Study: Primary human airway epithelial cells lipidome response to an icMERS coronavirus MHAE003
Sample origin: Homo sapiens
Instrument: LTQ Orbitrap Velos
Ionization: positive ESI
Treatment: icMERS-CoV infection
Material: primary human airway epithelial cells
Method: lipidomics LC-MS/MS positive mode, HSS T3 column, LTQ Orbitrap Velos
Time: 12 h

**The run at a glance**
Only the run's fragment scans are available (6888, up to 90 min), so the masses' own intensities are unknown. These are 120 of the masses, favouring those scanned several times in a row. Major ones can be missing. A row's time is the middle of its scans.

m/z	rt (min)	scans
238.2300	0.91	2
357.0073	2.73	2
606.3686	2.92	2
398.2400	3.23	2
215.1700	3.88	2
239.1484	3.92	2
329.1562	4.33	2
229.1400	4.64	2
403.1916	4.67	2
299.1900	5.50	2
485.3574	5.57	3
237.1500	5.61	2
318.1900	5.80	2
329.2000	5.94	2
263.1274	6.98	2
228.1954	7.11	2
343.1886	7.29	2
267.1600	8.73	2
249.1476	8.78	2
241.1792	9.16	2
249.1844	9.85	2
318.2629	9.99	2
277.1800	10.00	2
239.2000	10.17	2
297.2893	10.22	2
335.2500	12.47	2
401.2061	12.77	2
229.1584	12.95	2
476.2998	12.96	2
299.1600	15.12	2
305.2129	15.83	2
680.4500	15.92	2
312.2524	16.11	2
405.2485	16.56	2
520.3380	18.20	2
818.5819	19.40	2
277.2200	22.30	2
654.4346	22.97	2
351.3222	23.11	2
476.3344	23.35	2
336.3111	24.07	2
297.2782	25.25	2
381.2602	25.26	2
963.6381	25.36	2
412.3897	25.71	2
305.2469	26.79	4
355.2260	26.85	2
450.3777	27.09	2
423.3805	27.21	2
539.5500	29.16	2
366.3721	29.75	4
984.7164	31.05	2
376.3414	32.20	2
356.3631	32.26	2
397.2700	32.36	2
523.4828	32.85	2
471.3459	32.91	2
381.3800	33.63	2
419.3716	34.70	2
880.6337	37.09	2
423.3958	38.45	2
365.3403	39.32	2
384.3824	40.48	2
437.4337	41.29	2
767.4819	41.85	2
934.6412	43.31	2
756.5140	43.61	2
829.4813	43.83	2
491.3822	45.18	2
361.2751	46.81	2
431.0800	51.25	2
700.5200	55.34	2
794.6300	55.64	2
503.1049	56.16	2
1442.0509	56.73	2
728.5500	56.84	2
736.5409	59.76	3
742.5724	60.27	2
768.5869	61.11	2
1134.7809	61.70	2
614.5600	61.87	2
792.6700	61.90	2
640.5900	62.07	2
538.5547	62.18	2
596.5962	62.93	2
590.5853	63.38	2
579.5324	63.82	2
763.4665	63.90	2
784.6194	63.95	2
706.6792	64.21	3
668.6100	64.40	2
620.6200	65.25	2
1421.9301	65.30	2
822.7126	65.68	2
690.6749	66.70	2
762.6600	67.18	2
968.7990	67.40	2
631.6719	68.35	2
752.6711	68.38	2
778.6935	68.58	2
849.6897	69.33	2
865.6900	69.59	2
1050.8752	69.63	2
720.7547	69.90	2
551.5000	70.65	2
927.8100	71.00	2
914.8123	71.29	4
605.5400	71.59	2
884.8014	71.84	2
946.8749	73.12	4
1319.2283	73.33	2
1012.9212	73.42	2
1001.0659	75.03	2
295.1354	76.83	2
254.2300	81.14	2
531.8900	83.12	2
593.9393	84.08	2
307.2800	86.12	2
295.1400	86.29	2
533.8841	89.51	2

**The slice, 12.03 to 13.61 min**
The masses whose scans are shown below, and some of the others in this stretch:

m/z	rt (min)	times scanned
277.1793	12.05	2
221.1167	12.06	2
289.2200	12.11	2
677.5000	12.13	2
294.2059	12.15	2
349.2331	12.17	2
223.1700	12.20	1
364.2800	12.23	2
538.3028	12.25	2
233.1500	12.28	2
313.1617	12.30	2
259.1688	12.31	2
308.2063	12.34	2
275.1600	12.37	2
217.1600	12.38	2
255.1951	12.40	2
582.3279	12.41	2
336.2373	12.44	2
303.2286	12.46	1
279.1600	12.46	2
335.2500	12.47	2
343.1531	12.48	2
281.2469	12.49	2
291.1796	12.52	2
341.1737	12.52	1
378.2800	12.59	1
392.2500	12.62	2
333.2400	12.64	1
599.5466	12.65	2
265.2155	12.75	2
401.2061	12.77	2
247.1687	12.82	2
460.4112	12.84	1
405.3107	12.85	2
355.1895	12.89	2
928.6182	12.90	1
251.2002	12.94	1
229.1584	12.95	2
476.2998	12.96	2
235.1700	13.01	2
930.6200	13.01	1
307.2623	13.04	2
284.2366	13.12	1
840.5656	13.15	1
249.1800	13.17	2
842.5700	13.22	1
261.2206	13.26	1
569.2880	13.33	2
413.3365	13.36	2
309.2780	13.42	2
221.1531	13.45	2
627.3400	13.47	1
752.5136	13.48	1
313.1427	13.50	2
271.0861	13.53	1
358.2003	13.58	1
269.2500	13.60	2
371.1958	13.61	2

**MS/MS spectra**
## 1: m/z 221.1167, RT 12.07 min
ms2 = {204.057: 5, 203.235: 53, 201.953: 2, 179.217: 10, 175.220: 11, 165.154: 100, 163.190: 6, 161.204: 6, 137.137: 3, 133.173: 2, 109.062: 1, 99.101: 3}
The ion is C13H17O3+. This scan alone may not settle the call. Some main peaks are unassigned, so the spectrum may be mixed.

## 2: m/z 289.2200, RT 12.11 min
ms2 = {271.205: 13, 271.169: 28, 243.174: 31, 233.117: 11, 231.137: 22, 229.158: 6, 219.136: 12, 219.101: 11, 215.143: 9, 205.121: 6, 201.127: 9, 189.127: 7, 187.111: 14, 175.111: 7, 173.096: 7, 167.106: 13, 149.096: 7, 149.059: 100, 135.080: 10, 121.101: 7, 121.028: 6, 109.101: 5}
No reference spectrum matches. Formula: undetermined.

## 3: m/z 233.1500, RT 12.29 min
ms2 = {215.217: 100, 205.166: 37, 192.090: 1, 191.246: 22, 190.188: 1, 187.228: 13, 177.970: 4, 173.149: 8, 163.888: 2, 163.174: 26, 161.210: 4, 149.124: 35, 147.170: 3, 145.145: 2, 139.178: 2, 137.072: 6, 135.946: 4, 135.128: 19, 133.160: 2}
Tentative composition C13H22NaO2+. This ion alone may not settle the call. Some main peaks are unassigned, so the spectrum may be mixed.

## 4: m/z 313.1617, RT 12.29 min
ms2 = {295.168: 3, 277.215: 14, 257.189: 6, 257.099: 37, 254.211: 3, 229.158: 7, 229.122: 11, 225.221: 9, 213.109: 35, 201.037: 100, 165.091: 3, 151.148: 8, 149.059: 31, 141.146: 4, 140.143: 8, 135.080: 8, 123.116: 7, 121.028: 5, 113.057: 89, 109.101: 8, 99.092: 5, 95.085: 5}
Likely formula C14H26O6 ([M+Na]+, ion C14H26NaO6+).
Candidates for C14H26O6 [M+Na]+, with the chance of each:
CC(C)(C)OC(=O)OCCCCOC(=O)OC(C)(C)C (in silico) (0.14)
not listed (0.86)
Peak assignments:
m/z 257.099 C10H18NaO6+
m/z 213.109 C9H18NaO4+
m/z 201.037 C6H10NaO6+
m/z 151.148 C11H19+
m/z 149.059 C9H9O2+
m/z 135.080 C9H11O+
m/z 123.116 C9H15+
m/z 121.028 C7H5O2+
m/z 113.057 C4H10NaO2+
m/z 109.101 C8H13+
m/z 95.085 C7H11+

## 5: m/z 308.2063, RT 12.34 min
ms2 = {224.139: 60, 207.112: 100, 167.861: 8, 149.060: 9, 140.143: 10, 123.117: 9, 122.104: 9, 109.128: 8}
Comes out with scan 4, and the two masses fit one molecule, C14H26O6, as [M+Na]+ there and [M+NH4]+ here. From this scan alone: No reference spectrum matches. Formula: undetermined. Low-mass fragments fit 140.143 C9H18N+.

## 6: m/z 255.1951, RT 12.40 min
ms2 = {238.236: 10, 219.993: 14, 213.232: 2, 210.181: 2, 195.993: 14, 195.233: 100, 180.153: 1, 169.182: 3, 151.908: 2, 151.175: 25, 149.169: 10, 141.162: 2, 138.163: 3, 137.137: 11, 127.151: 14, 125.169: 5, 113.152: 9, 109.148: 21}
The ion is C15H27O3+. This scan alone may not settle the call. Some main peaks are unassigned, so the spectrum may be mixed.

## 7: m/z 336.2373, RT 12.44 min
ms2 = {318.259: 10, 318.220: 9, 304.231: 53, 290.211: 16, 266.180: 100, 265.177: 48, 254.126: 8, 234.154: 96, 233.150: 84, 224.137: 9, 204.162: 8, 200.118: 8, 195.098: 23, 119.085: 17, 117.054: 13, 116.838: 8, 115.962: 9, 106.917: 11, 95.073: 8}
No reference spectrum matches. Formula: undetermined. Low-mass fragments fit 119.085 C9H11+, 117.054 C5H9O3+.

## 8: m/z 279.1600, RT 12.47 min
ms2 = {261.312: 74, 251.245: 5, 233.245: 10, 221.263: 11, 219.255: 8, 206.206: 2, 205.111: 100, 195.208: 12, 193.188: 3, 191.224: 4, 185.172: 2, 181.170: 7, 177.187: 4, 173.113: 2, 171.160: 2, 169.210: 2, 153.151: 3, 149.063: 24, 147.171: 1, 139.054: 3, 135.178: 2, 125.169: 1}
The ion is C16H23O4+. This scan alone may not settle the call. Some main peaks are unassigned, so the spectrum may be mixed.

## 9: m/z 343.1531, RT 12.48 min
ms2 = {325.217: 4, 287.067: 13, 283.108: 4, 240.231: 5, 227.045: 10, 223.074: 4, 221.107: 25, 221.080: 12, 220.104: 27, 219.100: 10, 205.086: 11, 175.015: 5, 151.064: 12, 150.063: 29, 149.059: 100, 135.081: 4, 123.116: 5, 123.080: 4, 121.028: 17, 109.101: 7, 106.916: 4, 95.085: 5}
Reads as calcium adduct ion (CaC14H27N2O5+).

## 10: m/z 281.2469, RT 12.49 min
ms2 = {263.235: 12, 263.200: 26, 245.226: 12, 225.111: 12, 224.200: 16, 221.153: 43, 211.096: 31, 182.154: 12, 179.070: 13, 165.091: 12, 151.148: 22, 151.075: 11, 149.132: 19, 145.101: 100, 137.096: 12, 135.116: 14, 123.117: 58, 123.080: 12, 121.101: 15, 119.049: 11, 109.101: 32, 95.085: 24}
The ion is C18H33O2+.
Peak assignments:
m/z 263.235 C18H31O+
m/z 245.226 C18H29+
m/z 151.148 C11H19+
m/z 149.132 C11H17+
m/z 145.101 C11H13+
m/z 137.096 C9H13O+
m/z 135.116 C10H15+
m/z 123.117 C9H15+
m/z 123.080 C8H11O+
m/z 121.101 C9H13+
m/z 109.101 C8H13+
m/z 95.085 C7H11+

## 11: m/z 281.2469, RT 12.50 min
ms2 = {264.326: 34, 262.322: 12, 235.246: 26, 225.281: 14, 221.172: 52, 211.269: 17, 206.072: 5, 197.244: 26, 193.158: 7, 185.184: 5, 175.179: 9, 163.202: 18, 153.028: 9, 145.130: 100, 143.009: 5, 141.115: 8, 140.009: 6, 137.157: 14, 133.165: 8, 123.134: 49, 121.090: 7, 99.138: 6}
The ion is C18H33O2+. This scan alone may not settle the call. Some main peaks are unassigned, so the spectrum may be mixed.

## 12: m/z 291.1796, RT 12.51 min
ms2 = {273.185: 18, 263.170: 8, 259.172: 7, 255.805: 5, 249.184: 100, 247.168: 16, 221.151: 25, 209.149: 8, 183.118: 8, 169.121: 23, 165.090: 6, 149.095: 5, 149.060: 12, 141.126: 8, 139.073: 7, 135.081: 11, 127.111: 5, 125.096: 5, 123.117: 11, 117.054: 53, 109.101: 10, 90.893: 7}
Tentative composition C14H27O6+. This ion alone may not settle the call.

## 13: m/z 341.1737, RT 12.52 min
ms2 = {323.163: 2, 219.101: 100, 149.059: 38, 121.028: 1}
Likely formula C21H24O4 ([M+H]+, ion C21H25O4+).
Candidates for C21H24O4 [M+H]+, with the chance of each:
1,5-bis(4-ethoxyphenyl)pentane-1,5-dione, CCOc1ccc(C(=O)CCCC(=O)c2ccc(OCC)cc2)cc1 (0.20)
CCOc1ccc(C(=O)CC(C)C(=O)c2ccc(OCC)cc2)cc1 (in silico) (0.03)
not listed (0.77)
Peak assignments:
m/z 219.101 C13H15O3+
m/z 149.059 C9H9O2+

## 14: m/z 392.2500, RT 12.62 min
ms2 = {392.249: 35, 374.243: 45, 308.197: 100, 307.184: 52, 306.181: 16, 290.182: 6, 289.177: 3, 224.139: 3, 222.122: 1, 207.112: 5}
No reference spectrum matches. Tentative formulas, best first: C19H35N3NaO4+ 0.21.

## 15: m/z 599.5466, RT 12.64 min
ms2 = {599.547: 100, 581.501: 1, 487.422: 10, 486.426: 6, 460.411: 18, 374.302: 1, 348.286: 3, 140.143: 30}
Likely formula C35H66N8 ([M+H]+, ion C35H67N8+). Likely class: Organonitrogen compounds.
Candidates for C35H66N8 [M+H]+, with the chance of each:
CC(C)(C)CC(C)(C)Nc1nc2nc(n1)N(C1CC(C)(C)NC(C)(C)C1)CCCCCCN2C1CC(C)(C)NC(C)(C)C1 (0.25)
Cc1nc(NC2CCCCC2)nc(N(CCCCCCN(C)C2CC(C)(C)NC(C)(C)C2)C2CC(C)(C)NC(C)(C)C2)n1 (0.06)
not listed (0.69)
Peak assignments:
m/z 599.547 C35H67N8+ precursor
m/z 487.422 C27H51N8+
m/z 486.426 C28H52N7+
m/z 460.411 C26H50N7+
m/z 348.286 C18H34N7+
m/z 140.143 C9H18N+

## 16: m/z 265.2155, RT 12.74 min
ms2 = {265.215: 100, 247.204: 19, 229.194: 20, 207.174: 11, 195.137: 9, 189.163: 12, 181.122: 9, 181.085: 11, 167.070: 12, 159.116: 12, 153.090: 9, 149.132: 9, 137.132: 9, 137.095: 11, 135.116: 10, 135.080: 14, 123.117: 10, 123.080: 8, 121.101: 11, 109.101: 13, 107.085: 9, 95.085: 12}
The ion is C17H29O2+.
Peak assignments:
m/z 265.215 C17H29O2+ precursor
m/z 247.204 C17H27O+
m/z 229.194 C17H25+
m/z 207.174 C14H23O+
m/z 195.137 C12H19O2+
m/z 189.163 C14H21+
m/z 181.122 C11H17O2+
m/z 153.090 C9H13O2+
m/z 149.132 C11H17+
m/z 137.132 C10H17+
m/z 137.095 C9H13O+
m/z 135.116 C10H15+
m/z 135.080 C9H11O+
m/z 123.117 C9H15+
m/z 123.080 C8H11O+
m/z 121.101 C9H13+
m/z 109.101 C8H13+
m/z 107.085 C8H11+
m/z 95.085 C7H11+

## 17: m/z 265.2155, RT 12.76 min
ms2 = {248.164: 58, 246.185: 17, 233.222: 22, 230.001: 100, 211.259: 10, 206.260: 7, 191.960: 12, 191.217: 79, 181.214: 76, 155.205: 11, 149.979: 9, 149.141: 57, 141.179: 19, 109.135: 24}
The ion is C17H29O2+. This scan alone may not settle the call. Some main peaks are unassigned, so the spectrum may be mixed.

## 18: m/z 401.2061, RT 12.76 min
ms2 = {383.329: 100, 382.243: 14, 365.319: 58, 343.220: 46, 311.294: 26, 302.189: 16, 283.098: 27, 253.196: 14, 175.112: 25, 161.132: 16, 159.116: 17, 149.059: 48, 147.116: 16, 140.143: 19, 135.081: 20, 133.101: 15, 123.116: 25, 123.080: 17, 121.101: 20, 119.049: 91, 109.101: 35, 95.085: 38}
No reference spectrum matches. Formula: undetermined. Low-mass fragments fit 161.132 C12H17+, 147.116 C11H15+, 140.143 C9H18N+, 135.081 C9H11O+, 133.101 C10H13+, 123.116 C9H15+, 121.101 C9H13+, 109.101 C8H13+, 95.085 C7H11+.

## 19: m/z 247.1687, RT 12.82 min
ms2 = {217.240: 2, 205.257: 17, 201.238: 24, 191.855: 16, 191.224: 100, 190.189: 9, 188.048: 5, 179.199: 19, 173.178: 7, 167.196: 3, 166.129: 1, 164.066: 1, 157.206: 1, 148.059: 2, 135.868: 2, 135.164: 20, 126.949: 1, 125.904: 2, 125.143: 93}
The ion is C16H23O2+. This scan alone may not settle the call. Some main peaks are unassigned, so the spectrum may be mixed.

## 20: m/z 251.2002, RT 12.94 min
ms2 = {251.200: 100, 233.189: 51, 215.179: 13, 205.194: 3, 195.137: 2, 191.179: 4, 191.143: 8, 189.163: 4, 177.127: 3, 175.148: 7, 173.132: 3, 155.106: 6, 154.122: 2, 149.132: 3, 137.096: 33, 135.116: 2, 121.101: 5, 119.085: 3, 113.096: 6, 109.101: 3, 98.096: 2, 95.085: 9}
The ion is C16H27O2+.
Peak assignments:
m/z 251.200 C16H27O2+ precursor
m/z 233.189 C16H25O+
m/z 215.179 C16H23+
m/z 205.194 C15H25+
m/z 191.179 C14H23+
m/z 191.143 C13H19O+
m/z 189.163 C14H21+
m/z 177.127 C12H17O+
m/z 175.148 C13H19+
m/z 173.132 C13H17+
m/z 155.106 C9H15O2+
m/z 149.132 C11H17+
m/z 137.096 C9H13O+
m/z 135.116 C10H15+
m/z 121.101 C9H13+
m/z 119.085 C9H11+
m/z 113.096 C7H13O+
m/z 109.101 C8H13+
m/z 95.085 C7H11+

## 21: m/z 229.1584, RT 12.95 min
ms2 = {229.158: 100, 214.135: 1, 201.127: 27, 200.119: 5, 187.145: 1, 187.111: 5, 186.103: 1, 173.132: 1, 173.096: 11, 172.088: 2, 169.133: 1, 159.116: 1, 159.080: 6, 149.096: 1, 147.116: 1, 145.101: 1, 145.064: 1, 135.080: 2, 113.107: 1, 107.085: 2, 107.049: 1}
The ion is C16H21O+.
Peak assignments:
m/z 229.158 C16H21O+ precursor
m/z 201.127 C14H17O+
m/z 200.119 C14H16O+•
m/z 187.111 C13H15O+
m/z 173.132 C13H17+
m/z 173.096 C12H13O+
m/z 159.116 C12H15+
m/z 159.080 C11H11O+
m/z 145.064 C10H9O+
m/z 135.080 C9H11O+
m/z 107.085 C8H11+

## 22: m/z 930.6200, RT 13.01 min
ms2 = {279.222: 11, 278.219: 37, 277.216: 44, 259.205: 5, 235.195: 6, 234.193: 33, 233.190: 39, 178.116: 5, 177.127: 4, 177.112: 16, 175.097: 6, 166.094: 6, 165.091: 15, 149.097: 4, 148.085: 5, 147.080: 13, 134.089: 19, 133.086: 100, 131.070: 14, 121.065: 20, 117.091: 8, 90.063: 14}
Tentative composition C46H90NO17+. What was isolated is the M+2 isotope of that ion.

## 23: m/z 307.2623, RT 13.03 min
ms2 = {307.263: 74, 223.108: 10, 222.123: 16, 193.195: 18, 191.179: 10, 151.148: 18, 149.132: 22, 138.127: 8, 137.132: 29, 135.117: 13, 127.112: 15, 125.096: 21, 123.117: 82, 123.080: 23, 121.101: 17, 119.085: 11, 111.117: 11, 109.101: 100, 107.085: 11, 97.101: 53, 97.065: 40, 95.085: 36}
Likely formula C20H34O2 ([M+H]+, ion C20H35O2+).
Peak assignments:
m/z 307.263 C20H35O2+ precursor
m/z 193.195 C14H25+
m/z 191.179 C14H23+
m/z 151.148 C11H19+
m/z 149.132 C11H17+
m/z 137.132 C10H17+
m/z 135.117 C10H15+
m/z 127.112 C8H15O+
m/z 125.096 C8H13O+
m/z 123.117 C9H15+
m/z 123.080 C8H11O+
m/z 121.101 C9H13+
m/z 119.085 C9H11+
m/z 111.117 C8H15+
m/z 109.101 C8H13+
m/z 107.085 C8H11+
m/z 97.101 C7H13+
m/z 97.065 C6H9O+
m/z 95.085 C7H11+

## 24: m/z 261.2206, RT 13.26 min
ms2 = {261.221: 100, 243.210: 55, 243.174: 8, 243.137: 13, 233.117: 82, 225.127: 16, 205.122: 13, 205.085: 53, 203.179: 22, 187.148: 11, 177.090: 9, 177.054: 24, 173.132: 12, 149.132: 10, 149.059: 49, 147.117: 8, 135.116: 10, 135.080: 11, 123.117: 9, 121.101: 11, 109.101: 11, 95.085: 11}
The ion is C18H29O+.

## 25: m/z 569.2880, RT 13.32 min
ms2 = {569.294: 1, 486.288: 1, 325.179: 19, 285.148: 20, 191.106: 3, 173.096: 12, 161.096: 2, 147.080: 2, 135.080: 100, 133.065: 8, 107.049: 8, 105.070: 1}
Tentatively CC(C)(c1ccc(O)cc1)c1ccc(OCC(O)COc2ccc(C(C)(C)c3ccc(OCC4CO4)cc3)cc2)cc1 or a related isomer (C36H40O6, [M+H]+). Likely class: Benzene and substituted derivatives.
Peak assignments:
m/z 569.294 C36H41O6+ precursor
m/z 325.179 C21H25O3+
m/z 285.148 C18H21O3+
m/z 173.096 C12H13O+
m/z 135.080 C9H11O+
m/z 133.065 C9H9O+
m/z 107.049 C7H7O+

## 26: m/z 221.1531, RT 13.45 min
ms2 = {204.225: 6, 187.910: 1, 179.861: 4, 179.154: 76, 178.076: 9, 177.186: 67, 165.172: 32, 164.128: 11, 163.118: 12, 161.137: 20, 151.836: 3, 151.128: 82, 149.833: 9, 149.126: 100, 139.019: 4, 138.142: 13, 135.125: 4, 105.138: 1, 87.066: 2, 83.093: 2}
The ion is C14H21O2+. This scan alone may not settle the call. Some main peaks are unassigned, so the spectrum may be mixed.

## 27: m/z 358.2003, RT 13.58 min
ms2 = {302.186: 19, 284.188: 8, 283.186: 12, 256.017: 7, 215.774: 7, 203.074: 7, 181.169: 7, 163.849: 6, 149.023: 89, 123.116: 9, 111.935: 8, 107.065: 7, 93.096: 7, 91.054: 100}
The ion is C21H28NO4+.
Peak assignments:
m/z 302.186 C19H26O3+•
m/z 149.023 C8H5O3+
m/z 123.116 C9H15+
m/z 91.054 C7H7+

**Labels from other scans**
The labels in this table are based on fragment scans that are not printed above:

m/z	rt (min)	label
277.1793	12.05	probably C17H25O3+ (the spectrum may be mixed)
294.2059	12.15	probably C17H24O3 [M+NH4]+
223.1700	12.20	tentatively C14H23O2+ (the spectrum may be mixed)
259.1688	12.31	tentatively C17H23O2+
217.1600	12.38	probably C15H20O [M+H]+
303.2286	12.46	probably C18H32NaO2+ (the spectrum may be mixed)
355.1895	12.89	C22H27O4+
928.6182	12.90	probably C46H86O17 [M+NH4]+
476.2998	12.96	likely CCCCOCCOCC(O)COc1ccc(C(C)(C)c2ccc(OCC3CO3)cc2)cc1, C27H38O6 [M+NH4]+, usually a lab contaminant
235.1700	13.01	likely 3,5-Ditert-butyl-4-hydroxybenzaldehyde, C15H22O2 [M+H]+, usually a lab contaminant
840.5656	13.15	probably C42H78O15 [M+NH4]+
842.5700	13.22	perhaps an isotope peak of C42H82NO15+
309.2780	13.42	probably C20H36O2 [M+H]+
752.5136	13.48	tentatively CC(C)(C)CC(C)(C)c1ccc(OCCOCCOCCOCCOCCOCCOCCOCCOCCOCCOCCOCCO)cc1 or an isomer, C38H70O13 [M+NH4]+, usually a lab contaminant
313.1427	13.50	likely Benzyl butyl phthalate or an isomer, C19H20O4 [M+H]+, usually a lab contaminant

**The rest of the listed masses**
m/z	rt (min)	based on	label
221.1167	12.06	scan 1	probably C13H17O3+ (the spectrum may be mixed)
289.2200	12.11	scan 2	unassigned
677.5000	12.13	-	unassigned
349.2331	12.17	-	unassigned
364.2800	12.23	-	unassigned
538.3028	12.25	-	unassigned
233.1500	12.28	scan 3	tentatively C13H22NaO2+ (the spectrum may be mixed)
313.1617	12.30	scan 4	probably C14H26O6 [M+Na]+
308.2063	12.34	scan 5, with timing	probably [M+NH4]+ of the molecule that gives 313.1617 (C14H26O6)
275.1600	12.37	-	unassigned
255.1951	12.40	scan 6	probably C15H27O3+ (the spectrum may be mixed)
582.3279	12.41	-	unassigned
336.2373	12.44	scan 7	unassigned
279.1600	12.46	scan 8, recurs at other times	probably C16H23O4+ (the spectrum may be mixed) (perhaps background, or a peak's tail)
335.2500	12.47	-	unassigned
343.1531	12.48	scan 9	probably a calcium adduct ion
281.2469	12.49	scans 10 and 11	C18H33O2+
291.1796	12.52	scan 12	tentatively C14H27O6+
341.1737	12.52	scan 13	probably C21H24O4 [M+H]+
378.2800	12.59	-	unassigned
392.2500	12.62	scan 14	unassigned
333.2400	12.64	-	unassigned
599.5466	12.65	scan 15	probably C35H66N8 [M+H]+
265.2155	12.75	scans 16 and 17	C17H29O2+
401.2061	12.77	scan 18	unassigned
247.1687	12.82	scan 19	probably C16H23O2+ (the spectrum may be mixed)
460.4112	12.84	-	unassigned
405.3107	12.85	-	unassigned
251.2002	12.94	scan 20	C16H27O2+
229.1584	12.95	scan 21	C16H21O+
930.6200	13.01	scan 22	perhaps an isotope peak of C46H90NO17+
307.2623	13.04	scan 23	probably C20H34O2 [M+H]+
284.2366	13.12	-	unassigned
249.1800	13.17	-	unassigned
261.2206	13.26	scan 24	probably C18H29O+
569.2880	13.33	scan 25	tentatively CC(C)(c1ccc(O)cc1)c1ccc(OCC(O)COc2ccc(C(C)(C)c3ccc(OCC4CO4)cc3)cc2)cc1 or an isomer, C36H40O6 [M+H]+, usually a lab contaminant
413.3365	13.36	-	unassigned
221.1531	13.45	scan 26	probably C14H21O2+ (the spectrum may be mixed)
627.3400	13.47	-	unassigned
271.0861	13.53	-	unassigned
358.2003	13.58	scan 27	C21H28NO4+
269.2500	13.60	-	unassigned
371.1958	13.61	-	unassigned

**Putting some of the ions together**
- At 12.30 min, 2 masses probably come from one molecule, C14H26O6: 313.1617 [M+Na]+ and 308.2063 [M+NH4]+.